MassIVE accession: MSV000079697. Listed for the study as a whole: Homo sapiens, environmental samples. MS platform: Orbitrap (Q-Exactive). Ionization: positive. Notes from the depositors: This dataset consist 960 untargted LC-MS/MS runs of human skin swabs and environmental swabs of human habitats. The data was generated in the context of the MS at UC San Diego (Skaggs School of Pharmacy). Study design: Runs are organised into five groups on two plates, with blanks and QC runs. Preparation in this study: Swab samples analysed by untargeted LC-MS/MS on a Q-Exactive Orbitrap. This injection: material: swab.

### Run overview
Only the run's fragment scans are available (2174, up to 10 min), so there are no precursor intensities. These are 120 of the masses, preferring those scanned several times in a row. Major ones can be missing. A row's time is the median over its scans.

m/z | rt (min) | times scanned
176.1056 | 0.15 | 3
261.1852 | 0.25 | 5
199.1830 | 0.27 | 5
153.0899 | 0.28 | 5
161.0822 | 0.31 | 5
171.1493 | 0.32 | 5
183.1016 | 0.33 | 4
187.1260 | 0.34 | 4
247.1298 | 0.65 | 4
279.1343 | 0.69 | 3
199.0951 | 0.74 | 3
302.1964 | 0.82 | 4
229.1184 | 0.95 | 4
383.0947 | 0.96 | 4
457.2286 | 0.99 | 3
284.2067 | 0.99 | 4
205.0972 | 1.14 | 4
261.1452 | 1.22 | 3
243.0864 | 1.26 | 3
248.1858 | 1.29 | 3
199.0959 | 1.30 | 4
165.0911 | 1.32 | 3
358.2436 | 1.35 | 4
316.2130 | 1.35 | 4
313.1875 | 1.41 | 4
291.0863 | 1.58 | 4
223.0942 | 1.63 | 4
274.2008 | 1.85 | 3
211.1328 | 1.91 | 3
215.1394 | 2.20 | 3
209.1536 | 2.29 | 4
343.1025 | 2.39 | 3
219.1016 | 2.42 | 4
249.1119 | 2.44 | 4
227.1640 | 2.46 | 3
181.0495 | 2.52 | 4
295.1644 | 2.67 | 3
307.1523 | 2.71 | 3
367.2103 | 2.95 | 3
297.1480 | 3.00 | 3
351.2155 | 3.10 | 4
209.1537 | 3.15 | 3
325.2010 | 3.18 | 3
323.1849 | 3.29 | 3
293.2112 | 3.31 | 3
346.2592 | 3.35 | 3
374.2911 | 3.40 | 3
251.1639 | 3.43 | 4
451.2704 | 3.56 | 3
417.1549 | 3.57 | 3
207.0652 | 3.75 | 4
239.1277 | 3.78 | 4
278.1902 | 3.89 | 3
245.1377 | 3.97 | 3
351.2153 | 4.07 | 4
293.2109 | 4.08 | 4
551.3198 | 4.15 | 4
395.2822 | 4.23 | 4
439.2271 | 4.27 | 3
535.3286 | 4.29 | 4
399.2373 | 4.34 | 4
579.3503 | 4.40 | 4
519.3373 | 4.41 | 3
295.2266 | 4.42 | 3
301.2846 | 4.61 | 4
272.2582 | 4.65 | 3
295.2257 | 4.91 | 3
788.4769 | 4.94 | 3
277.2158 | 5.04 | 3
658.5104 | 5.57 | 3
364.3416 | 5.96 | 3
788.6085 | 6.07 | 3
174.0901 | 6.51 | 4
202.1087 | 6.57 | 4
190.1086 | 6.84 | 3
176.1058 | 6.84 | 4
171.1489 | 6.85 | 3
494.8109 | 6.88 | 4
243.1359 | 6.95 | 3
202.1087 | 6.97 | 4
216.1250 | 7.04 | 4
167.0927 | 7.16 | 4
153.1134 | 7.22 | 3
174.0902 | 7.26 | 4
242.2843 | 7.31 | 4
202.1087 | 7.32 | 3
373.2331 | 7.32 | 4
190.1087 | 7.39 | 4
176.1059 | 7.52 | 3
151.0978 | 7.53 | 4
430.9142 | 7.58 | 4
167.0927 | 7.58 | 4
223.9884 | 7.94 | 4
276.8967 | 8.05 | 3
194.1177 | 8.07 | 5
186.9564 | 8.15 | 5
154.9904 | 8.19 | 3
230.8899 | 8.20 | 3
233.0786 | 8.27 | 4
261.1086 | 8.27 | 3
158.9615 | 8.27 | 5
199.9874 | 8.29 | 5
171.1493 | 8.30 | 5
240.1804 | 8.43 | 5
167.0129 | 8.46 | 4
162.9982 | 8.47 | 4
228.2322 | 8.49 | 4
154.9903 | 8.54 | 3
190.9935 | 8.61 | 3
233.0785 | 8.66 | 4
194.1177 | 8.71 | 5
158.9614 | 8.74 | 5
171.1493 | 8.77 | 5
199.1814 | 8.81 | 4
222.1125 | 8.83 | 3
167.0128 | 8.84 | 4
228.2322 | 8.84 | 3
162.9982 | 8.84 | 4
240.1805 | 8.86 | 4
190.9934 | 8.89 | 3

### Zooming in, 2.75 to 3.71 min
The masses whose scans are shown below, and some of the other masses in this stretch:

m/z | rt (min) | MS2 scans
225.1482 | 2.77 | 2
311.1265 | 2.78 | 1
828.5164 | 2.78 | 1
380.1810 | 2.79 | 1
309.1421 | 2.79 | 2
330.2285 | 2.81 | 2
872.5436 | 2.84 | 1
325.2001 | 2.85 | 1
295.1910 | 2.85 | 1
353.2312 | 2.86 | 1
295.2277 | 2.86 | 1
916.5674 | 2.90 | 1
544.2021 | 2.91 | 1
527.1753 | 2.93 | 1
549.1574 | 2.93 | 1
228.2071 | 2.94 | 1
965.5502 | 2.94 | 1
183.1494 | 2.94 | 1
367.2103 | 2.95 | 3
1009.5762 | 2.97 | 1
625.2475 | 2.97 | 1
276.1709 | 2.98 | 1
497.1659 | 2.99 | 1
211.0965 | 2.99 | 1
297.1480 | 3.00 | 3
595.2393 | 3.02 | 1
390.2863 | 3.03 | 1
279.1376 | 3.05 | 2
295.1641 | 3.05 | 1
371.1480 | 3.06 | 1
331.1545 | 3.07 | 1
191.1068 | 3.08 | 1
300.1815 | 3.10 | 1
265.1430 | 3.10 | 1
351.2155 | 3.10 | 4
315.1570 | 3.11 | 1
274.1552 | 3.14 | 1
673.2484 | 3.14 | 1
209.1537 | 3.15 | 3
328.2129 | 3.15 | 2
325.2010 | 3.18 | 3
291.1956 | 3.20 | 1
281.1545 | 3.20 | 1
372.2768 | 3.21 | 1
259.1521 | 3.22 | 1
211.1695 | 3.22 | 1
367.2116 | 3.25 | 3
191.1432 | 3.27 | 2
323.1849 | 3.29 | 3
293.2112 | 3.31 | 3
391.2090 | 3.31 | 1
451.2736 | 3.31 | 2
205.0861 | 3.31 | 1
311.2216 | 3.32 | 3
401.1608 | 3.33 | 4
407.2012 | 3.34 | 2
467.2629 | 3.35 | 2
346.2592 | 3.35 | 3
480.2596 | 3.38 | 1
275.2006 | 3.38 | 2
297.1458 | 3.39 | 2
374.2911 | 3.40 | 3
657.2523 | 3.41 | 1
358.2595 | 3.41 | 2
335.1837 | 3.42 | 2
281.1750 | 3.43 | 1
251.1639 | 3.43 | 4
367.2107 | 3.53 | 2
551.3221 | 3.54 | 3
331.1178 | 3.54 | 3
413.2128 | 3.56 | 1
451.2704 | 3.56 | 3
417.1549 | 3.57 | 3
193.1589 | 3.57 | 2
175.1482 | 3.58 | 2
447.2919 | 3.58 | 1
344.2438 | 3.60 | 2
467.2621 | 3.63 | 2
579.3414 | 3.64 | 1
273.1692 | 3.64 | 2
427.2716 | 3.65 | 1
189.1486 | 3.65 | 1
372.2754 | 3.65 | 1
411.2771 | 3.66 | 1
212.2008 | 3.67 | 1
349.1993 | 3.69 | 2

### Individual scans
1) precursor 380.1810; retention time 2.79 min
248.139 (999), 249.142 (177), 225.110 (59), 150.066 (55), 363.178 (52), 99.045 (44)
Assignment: Likely CCCCCC(=O)Cc1cnc2ccn(C3OC(CO)C(O)C3O)c(=O)n12 (C18H25N3O6, [M+H]+). Class: Pyrimidine nucleosides.
Peaks: 99.045: C5H7O2+; 150.066: C7H8N3O+; 248.139: C13H18N3O2+ (*n1ccc2ncc(CC(=O)CCCCC)n2c1=O)
Structure candidates for C18H25N3O6 [M+H]+, most likely first: CCCCCC(=O)Cc1cnc2ccn(C3OC(CO)C(O)C3O)c(=O)n12 0.71; other 0.29

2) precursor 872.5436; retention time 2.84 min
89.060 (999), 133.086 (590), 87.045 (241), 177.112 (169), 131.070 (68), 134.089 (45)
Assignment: Likely OCCOCCOCCOCCOCCOCCOCCOCCOCCOCCOCCOCCOCCOCCOCCOCCOCCOCCOCCO (C38H78O20, [M+NH4]+). Class: Organooxygen compounds.
Peaks: 87.045: C4H7O2+; 89.060: C4H9O2+ (*CCOCCO); 131.070: C6H11O3+; 133.086: C6H13O3+ (*CCOCCOCCO); 177.112: C8H17O4+ (*CCOCCOCCOCCO)
Structure candidates for C38H78O20 [M+NH4]+, most likely first: OCCOCCOCCOCCOCCOCCOCCOCCOCCOCCOCCOCCOCCOCCOCCOCCOCCOCCOCCO 0.73; other 0.27

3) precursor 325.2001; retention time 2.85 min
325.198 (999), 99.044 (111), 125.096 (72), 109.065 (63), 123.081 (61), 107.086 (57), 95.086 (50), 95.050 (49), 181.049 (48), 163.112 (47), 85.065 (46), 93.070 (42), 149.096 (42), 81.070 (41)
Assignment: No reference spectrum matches. Ranked ion formulas (unconfirmed): C18H29O5+, score 0.81. Under C18H29O5+: peaks explained: 181.049 C9H9O4+, 163.112 C11H15O+, 149.096 C10H13O+, 125.096 C8H13O+, 109.065 C7H9O+, 107.086 C8H11+, 99.044 C5H7O2+, 95.086 C7H11+, 95.050 C6H7O+, 93.070 C7H9+, 85.065 C5H9O+, 81.070 C6H9+.

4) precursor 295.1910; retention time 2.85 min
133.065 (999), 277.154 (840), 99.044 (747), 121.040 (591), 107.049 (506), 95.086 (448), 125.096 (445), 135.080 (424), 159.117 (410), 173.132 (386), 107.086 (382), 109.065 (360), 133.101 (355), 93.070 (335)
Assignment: C17H27O4+; most likely C17H26O4 as [M+H]+. No structure assigned.
Peaks: 93.070: C7H9+; 95.086: C7H11+; 99.044: C5H7O2+; 107.049: C7H7O+; 107.086: C8H11+; 109.065: C7H9O+; 125.096: C8H13O+; 133.065: C9H9O+; 133.101: C10H13+; 135.080: C9H11O+; 159.117: C12H15+; 173.132: C13H17+

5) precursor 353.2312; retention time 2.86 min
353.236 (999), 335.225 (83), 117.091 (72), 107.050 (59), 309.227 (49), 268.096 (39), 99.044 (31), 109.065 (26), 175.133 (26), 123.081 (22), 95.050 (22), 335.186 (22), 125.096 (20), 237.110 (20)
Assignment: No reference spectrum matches. Formula: undetermined. Low-mass fragments fit 125.096 C8H13O+, 117.091 C6H13O2+, 109.065 C7H9O+, 107.050 C7H7O+, 99.044 C5H7O2+, 95.050 C6H7O+.

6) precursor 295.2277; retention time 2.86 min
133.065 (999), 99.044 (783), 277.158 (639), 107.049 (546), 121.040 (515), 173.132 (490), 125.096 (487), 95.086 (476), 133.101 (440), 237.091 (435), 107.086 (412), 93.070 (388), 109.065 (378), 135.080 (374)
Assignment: C18H31O3+; most likely C18H30O3 as [M+H]+. No structure assigned.
Peaks: 93.070: C7H9+; 95.086: C7H11+; 99.044: C5H7O2+; 107.049: C7H7O+; 107.086: C8H11+; 109.065: C7H9O+; 125.096: C8H13O+; 133.065: C9H9O+; 133.101: C10H13+; 135.080: C9H11O+

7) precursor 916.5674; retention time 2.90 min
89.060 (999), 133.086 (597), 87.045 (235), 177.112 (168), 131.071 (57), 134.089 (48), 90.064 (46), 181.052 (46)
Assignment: Likely OCCOCCOCCOCCOCCOCCOCCOCCOCCOCCOCCOCCOCCOCCOCCOCCOCCOCCOCCOCCO (C40H82O21, [M+NH4]+). Class: Organooxygen compounds.
Peaks: 87.045: C4H7O2+; 89.060: C4H9O2+ (*CCOCCO); 131.071: C6H11O3+; 133.086: C6H13O3+ (*CCOCCOCCO); 177.112: C8H17O4+ (*CCOCCOCCOCCO)
Structure candidates for C40H82O21 [M+NH4]+, most likely first: OCCOCCOCCOCCOCCOCCOCCOCCOCCOCCOCCOCCOCCOCCOCCOCCOCCOCCOCCOCCO 0.77; other 0.23

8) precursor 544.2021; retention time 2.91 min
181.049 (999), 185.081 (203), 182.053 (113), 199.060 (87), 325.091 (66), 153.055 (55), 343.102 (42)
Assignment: Tentatively COc1cc(C(=O)OCC2OC(Oc3cc(OC)c(OC)c(OC)c3)C(O)C(O)C2O)cc(OC)c1O or a related isomer (C24H30O13, [M+NH4]+). Class: Tannins.
Peaks: 153.055: C8H9O3+; 181.049: C9H9O4+; 185.081: C9H13O4+; 199.060: C9H11O5+; 325.091: C15H17O8+; 343.102: C15H19O9+
Structure candidates for C24H30O13 [M+NH4]+, most likely first: COc1cc(C(=O)OCC2OC(Oc3cc(OC)c(OC)c(OC)c3)C(O)C(O)C2O)cc(OC)c1O 0.38; other 0.62

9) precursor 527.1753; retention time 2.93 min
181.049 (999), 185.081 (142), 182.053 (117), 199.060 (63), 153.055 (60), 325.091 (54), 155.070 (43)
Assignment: Appears at about the same time as scan 8, and together they fit one molecule, C24H30O13, as [M+NH4]+ there and [M+H]+ here. Tentatively COc1cc(C(=O)OCC2OC(Oc3cc(OC)c(OC)c(OC)c3)C(O)C(O)C2O)cc(OC)c1O or a related isomer (C24H30O13, [M+H]+). Class: Tannins.
Peaks: 153.055: C8H9O3+; 155.070: C8H11O3+; 181.049: C9H9O4+; 185.081: C9H13O4+; 199.060: C9H11O5+; 325.091: C15H17O8+
Structure candidates for C24H30O13 [M+H]+, most likely first: COc1cc(C(=O)OCC2OC(Oc3cc(OC)c(OC)c(OC)c3)C(O)C(O)C2O)cc(OC)c1O 0.12; COc1cc(OC)c(OC2OC(COC(=O)c3cc(OC)c(O)c(OC)c3)C(O)C(O)C2O)c(OC)c1 (in silico) 0.04; other 0.84

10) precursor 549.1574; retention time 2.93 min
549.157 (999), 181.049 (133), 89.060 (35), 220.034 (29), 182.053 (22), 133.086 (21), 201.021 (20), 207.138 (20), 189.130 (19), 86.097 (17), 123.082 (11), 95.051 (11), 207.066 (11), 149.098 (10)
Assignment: Appears at about the same time as scan 8, and together they fit one molecule, C24H30O13, as [M+NH4]+ there and [M+Na]+ here. From this scan alone: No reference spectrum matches. Formula: undetermined. Low-mass fragments fit 133.086 C6H13O3+, 89.060 C4H9O2+, 86.097 C5H12N+. Commonly read as 133.086 (polyethylene glycol unit), 89.060 (polyethylene glycol unit), though other structures fit.

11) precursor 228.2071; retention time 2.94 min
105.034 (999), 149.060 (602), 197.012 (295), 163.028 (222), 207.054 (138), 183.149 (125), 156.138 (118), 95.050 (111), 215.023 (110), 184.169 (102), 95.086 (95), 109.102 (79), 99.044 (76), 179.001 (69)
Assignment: Tentative composition C12H26N3O+. This scan alone may not settle the call.
Peaks: 95.050: C6H7O+; 95.086: C7H11+; 105.034: C7H5O+; 109.102: C8H13+; 156.138: C9H18NO+ loss of C3H8N2; 183.149: C10H19N2O+ loss of C2H7N; 184.169: C11H22NO+ loss of CH4N2

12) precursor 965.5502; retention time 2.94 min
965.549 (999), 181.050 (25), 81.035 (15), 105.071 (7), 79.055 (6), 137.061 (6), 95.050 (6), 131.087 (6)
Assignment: Ion formula C42H86NaO22+; adduct and structure open. Another ion of the same compound would help confirm this.

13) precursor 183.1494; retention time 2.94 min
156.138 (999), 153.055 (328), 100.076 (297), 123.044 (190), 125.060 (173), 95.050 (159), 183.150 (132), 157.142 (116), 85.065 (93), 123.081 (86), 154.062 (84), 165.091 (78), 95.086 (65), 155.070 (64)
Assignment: C10H19N2O+; most likely C10H18N2O as [M+H]+. No structure assigned.
Peaks: 85.065: C5H9O+ loss of C5H10N2; 95.050: C6H7O+ loss of C4H12N2; 95.086: C7H11+ loss of C3H8N2O; 100.076: C5H10NO+ loss of C5H9N; 156.138: C9H18NO+ loss of HCN; 183.150: C10H19N2O+ precursor

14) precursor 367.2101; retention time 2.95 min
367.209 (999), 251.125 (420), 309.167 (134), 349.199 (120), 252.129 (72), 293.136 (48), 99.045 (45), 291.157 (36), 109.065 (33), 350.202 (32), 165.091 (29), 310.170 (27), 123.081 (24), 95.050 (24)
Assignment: Likely magnesium adduct ion: MgC16H36O5Cl+.

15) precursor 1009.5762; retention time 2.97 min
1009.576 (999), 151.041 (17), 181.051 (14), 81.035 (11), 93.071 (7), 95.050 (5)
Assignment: Tentative composition C44H90NaO23+. Another ion of the same compound would help confirm this.

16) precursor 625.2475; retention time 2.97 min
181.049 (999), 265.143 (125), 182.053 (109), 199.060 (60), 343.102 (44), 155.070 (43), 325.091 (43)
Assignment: Tentatively COc1cc(C(=O)OCC2OC(OC3CC4(C)COC(C)(C3)C4(O)C=CC(C)=CC(=O)O)C(O)C(O)C2O)cc(OC)c1O or a related isomer (C30H40O14, [M+H]+). Class: Tannins.
Peaks: 155.070: C8H11O3+; 181.049: C9H9O4+; 199.060: C9H11O5+; 265.143: C15H21O4+; 325.091: C15H17O8+; 343.102: C15H19O9+

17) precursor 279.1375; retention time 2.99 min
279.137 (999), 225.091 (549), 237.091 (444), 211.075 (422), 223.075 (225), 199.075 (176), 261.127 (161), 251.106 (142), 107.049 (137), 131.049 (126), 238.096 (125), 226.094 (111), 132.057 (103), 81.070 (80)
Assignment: C19H19O2+; most likely C19H18O2 as [M+H]+. No structure assigned.
Peaks: 81.070: C6H9+; 107.049: C7H7O+; 131.049: C9H7O+; 132.057: C9H8O+•; 199.075: C13H11O2+ loss of C6H8; 211.075: C14H11O2+ loss of C5H8; 223.075: C15H11O2+ loss of C4H8; 225.091: C15H13O2+ loss of C4H6; 237.091: C16H13O2+ loss of C3H6; 251.106: C17H15O2+ loss of C2H4; 261.127: C19H17O+ loss of H2O; 279.137: C19H19O2+ precursor
Structure candidates for C19H18O2 [M+H]+, most likely first: Oc1ccc2cc1-c1cc(ccc1O)CCC=CC=CC2 0.21; Oc1ccc2cc1Oc1ccc(cc1)CCC=CC=CC2 0.08; other 0.71

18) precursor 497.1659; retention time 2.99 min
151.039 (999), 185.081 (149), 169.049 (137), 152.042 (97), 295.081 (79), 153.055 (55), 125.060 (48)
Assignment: Tentatively COc1cc(C(=O)OCC2OC(Oc3cc(OC)c(OC)c(OC)c3)C(O)C(O)C2O)ccc1O or a related isomer (C23H28O12, [M+H]+). Class: Tannins.
Peaks: 125.060: C7H9O2+; 151.039: C8H7O3+; 153.055: C8H9O3+; 169.049: C8H9O4+; 185.081: C9H13O4+; 295.081: C14H15O7+

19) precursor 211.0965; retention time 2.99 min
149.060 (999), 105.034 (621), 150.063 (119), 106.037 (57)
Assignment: Likely 2-(2-Hydroxyethoxy)ethyl benzoate, O=C(OCCOCCO)c1ccccc1 (C11H14O4, [M+H]+). Class: Benzene and substituted derivatives.
Peaks: 105.034: C7H5O+ benzoyl; 149.060: C9H9O2+ (*CCOC(=O)c1ccccc1)
Structure candidates for C11H14O4 [M+H]+, most likely first: 2-(2-Hydroxyethoxy)ethyl benzoate, O=C(OCCOCCO)c1ccccc1 0.76; other 0.24

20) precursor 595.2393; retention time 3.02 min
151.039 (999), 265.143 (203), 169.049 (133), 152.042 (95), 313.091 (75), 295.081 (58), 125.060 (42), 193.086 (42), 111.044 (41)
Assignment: Tentative composition C29H39O13+.
Peaks: 111.044: C6H7O2+; 125.060: C7H9O2+; 151.039: C8H7O3+; 169.049: C8H9O4+; 193.086: C11H13O3+; 265.143: C15H21O4+; 295.081: C14H15O7+; 313.091: C14H17O8+

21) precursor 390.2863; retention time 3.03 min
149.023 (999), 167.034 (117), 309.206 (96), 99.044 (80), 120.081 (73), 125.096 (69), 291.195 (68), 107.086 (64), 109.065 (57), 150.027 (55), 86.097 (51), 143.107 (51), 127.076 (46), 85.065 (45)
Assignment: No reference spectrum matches. Formula: undetermined. Low-mass fragments fit 143.107 C8H15O2+, 125.096 C8H13O+, 120.081 C8H10N+, 109.065 C7H9O+, 107.086 C8H11+, 99.044 C5H7O2+, 86.097 C5H12N+.

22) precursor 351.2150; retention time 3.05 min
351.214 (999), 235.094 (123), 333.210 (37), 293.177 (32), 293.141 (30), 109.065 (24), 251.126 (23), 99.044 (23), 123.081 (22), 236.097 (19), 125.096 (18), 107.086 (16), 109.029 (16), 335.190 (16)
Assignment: Tentative composition C18H32NaO5+.
Peaks: 99.044: C5H7O2+; 107.086: C8H11+; 109.029: C6H5O2+; 109.065: C7H9O+; 125.096: C8H13O+; 235.094: C11H16NaO4+; 251.126: C12H20NaO4+; 351.214: C18H32NaO5+ precursor

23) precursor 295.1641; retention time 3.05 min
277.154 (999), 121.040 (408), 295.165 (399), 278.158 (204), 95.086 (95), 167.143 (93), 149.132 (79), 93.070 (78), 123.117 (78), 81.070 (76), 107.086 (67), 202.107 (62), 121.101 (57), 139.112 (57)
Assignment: Likely metal adduct ion.

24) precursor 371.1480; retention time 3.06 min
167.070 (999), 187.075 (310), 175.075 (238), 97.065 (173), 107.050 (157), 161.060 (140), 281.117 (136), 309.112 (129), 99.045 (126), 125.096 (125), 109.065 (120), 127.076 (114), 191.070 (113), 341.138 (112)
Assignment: Likely calcium adduct ion: CaC13H28N2O6Na+.

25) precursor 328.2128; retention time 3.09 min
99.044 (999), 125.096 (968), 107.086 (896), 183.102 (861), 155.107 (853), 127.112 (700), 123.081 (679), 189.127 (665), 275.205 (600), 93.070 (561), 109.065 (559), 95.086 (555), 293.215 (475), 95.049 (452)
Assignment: Tentative composition C17H30NO5+. Possibly formed in the source.
Peaks: 93.070: C7H9+; 95.049: C6H7O+; 95.086: C7H11+; 99.044: C5H7O2+; 107.086: C8H11+; 109.065: C7H9O+; 125.096: C8H13O+; 127.112: C8H15O+; 155.107: C9H15O2+; 183.102: C10H15O3+

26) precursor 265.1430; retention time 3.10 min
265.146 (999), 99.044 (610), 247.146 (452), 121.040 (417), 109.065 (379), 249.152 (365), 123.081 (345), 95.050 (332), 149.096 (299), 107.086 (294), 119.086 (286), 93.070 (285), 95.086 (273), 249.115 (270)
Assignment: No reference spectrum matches. Formula: undetermined. Mass differences fit C6H10O4 to 119.086. Low-mass fragments fit 149.096 C10H13O+, 119.086 C9H11+, 109.065 C7H9O+, 107.086 C8H11+, 99.044 C5H7O2+, 95.086 C7H11+, 95.050 C6H7O+, 93.070 C7H9+.

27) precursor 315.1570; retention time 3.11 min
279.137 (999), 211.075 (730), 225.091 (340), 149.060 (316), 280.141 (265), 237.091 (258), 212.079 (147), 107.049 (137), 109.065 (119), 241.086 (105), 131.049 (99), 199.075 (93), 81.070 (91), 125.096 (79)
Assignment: Ion formula C17H24NaO4+; adduct and structure open. Another ion of the same compound would help confirm this.

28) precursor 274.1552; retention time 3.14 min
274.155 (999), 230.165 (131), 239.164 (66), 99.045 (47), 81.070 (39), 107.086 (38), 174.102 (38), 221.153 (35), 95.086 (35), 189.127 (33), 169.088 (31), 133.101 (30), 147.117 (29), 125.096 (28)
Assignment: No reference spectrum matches. Formula: undetermined. Mass differences fit CO2 to 230.165. Low-mass fragments fit 174.102 C10H12N3+, 147.117 C11H15+, 133.101 C10H13+, 125.096 C8H13O+, 107.086 C8H11+, 99.045 C5H7O2+, 95.086 C7H11+, 81.070 C6H9+.

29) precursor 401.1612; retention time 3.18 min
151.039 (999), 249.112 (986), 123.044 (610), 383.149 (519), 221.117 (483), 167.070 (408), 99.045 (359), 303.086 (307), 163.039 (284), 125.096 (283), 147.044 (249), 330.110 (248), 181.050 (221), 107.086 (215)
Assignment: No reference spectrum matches. Ranked ion formulas (unconfirmed): C22H25O7+, score 0.73. Under C22H25O7+: assigned ions: 383.149 C22H23O6+, 303.086 C16H15O6+, 249.112 C14H17O4+, 221.117 C13H17O3+, 181.050 C9H9O4+, 167.070 C9H11O3+, 163.039 C9H7O3+, 151.039 C8H7O3+, 147.044 C9H7O2+, 125.096 C8H13O+, 123.044 C7H7O2+, 107.086 C8H11+, 99.045 C5H7O2+.

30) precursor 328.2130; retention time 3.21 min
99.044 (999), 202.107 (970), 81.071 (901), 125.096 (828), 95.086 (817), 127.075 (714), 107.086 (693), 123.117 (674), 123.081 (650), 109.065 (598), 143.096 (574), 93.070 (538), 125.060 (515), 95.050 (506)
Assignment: Tentative composition C17H30NO5+. Another ion of the same compound would help confirm this.
Peaks: 81.071: C6H9+; 93.070: C7H9+; 95.050: C6H7O+; 95.086: C7H11+; 99.044: C5H7O2+; 107.086: C8H11+; 109.065: C7H9O+; 123.117: C9H15+; 125.060: C7H9O2+; 125.096: C8H13O+; 127.075: C7H11O2+; 202.107: C9H16NO4+

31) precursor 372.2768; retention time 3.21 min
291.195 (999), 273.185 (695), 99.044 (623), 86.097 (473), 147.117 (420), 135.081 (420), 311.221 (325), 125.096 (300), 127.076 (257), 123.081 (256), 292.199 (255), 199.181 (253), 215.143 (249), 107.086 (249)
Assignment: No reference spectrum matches. Formula: undetermined. Low-mass fragments fit 147.117 C11H15+, 135.081 C9H11O+, 127.076 C7H11O2+, 125.096 C8H13O+, 107.086 C8H11+, 99.044 C5H7O2+, 86.097 C5H12N+. Commonly read as 86.097 (leucine or isoleucine immonium), though other structures fit.

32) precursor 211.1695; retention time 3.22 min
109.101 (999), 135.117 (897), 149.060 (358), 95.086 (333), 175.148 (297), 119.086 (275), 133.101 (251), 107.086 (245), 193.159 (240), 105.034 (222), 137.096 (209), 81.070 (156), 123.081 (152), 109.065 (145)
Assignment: C13H23O2+; most likely C13H22O2 as [M+H]+. No structure assigned.
Peaks: 81.070: C6H9+; 95.086: C7H11+; 107.086: C8H11+; 109.065: C7H9O+; 109.101: C8H13+; 133.101: C10H13+; 135.117: C10H15+ loss of C3H8O2; 137.096: C9H13O+ loss of C4H10O; 175.148: C13H19+ loss of 2 H2O; 193.159: C13H21O+ loss of H2O

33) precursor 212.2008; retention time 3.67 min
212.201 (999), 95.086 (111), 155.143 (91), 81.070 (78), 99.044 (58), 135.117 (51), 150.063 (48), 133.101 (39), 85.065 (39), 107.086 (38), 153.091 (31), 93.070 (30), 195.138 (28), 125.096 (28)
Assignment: Ion formula C13H26NO+; adduct and structure open.
Peaks: 81.070: C6H9+; 85.065: C5H9O+; 93.070: C7H9+; 95.086: C7H11+; 107.086: C8H11+; 125.096: C8H13O+ loss of C5H13N; 135.117: C10H15+; 155.143: C10H19O+ loss of C3H7N; 212.201: C13H26NO+ precursor

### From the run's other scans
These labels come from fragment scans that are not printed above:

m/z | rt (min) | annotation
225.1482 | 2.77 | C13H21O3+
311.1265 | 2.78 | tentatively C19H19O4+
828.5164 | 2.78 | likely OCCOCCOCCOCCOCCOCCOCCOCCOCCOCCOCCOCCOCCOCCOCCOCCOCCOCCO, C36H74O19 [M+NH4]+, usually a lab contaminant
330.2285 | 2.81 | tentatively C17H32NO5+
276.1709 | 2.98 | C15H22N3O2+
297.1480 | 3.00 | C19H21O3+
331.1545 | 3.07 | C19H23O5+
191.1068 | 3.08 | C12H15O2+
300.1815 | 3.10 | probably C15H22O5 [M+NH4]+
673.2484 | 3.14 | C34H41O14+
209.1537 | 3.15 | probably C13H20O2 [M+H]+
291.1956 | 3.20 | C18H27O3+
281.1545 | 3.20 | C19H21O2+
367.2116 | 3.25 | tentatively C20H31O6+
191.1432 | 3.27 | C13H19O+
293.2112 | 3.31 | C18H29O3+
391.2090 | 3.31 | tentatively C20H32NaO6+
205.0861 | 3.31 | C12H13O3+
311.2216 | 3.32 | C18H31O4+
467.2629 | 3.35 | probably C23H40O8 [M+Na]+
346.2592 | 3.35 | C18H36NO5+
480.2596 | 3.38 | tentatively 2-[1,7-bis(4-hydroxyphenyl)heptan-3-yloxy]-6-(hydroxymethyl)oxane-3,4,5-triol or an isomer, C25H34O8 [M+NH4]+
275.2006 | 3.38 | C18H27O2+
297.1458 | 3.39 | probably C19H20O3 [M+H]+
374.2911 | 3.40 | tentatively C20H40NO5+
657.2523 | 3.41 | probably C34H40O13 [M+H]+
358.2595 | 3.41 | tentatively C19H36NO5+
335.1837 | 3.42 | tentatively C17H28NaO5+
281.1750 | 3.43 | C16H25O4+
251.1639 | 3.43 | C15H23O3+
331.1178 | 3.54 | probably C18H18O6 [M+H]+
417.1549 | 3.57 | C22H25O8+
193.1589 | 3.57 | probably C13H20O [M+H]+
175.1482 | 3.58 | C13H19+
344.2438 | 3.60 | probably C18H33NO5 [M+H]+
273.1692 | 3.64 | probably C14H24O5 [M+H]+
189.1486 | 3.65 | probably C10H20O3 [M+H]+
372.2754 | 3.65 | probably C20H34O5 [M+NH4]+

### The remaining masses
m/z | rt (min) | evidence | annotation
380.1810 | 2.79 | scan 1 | likely CCCCCC(=O)Cc1cnc2ccn(C3OC(CO)C(O)C3O)c(=O)n12, C18H25N3O6 [M+H]+
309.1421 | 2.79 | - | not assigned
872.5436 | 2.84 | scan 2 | likely OCCOCCOCCOCCOCCOCCOCCOCCOCCOCCOCCOCCOCCOCCOCCOCCOCCOCCOCCO, C38H78O20 [M+NH4]+, usually a lab contaminant
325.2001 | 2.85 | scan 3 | not assigned
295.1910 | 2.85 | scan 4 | probably C17H26O4 [M+H]+
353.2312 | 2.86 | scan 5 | not assigned
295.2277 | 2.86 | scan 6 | probably C18H30O3 [M+H]+
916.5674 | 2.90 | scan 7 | likely OCCOCCOCCOCCOCCOCCOCCOCCOCCOCCOCCOCCOCCOCCOCCOCCOCCOCCOCCOCCO, C40H82O21 [M+NH4]+, usually a lab contaminant
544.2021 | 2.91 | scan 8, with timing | probably [M+NH4]+ of the molecule that gives 527.1753 (C24H30O13)
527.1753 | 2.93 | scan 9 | tentatively COc1cc(C(=O)OCC2OC(Oc3cc(OC)c(OC)c(OC)c3)C(O)C(O)C2O)cc(OC)c1O or an isomer, C24H30O13 [M+H]+
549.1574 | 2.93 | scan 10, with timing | probably [M+Na]+ of the molecule that gives 527.1753 (C24H30O13)
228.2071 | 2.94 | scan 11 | tentatively C12H26N3O+
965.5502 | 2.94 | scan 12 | probably C42H86NaO22+
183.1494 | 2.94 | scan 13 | probably C10H18N2O [M+H]+
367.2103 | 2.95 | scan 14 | probably a magnesium adduct ion
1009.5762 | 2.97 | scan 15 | tentatively C44H90NaO23+
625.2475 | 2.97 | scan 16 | tentatively COc1cc(C(=O)OCC2OC(OC3CC4(C)COC(C)(C3)C4(O)C=CC(C)=CC(=O)O)C(O)C(O)C2O)cc(OC)c1O or an isomer, C30H40O14 [M+H]+
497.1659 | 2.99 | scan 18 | tentatively COc1cc(C(=O)OCC2OC(Oc3cc(OC)c(OC)c(OC)c3)C(O)C(O)C2O)ccc1O or an isomer, C23H28O12 [M+H]+
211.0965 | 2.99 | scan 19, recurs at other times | likely 2-(2-Hydroxyethoxy)ethyl benzoate, C11H14O4 [M+H]+, usually a lab contaminant (perhaps background, or a peak's tail)
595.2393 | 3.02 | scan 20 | tentatively C29H39O13+
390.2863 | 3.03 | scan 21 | not assigned
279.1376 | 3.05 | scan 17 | probably C19H18O2 [M+H]+
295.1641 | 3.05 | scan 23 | probably a metal adduct ion
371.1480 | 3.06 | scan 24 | probably a calcium adduct ion
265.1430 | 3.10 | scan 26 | not assigned
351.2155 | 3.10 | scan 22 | tentatively C18H32NaO5+
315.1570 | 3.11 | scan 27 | probably C17H24NaO4+
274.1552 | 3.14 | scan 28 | not assigned
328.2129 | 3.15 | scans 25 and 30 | tentatively C17H30NO5+
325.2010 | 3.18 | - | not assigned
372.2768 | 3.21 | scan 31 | not assigned
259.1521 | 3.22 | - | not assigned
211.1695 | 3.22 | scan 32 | probably C13H22O2 [M+H]+
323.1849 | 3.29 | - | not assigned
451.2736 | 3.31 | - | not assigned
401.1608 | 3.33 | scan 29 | not assigned
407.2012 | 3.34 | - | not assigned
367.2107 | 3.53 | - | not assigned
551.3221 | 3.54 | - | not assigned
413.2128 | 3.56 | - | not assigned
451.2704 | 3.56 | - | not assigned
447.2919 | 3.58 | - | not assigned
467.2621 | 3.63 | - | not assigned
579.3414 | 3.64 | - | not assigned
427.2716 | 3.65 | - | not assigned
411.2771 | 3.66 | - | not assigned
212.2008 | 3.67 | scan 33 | C13H26NO+
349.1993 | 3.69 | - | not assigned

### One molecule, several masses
- At 2.93 min, 3 masses probably come from one molecule, tentatively COc1cc(C(=O)OCC2OC(Oc3cc(OC)c(OC)c(OC)c3)C(O)C(O)C2O)cc(OC)c1O or an isomer (C24H30O13): 527.1753 [M+H]+, 549.1574 [M+Na]+ and 544.2021 [M+NH4]+.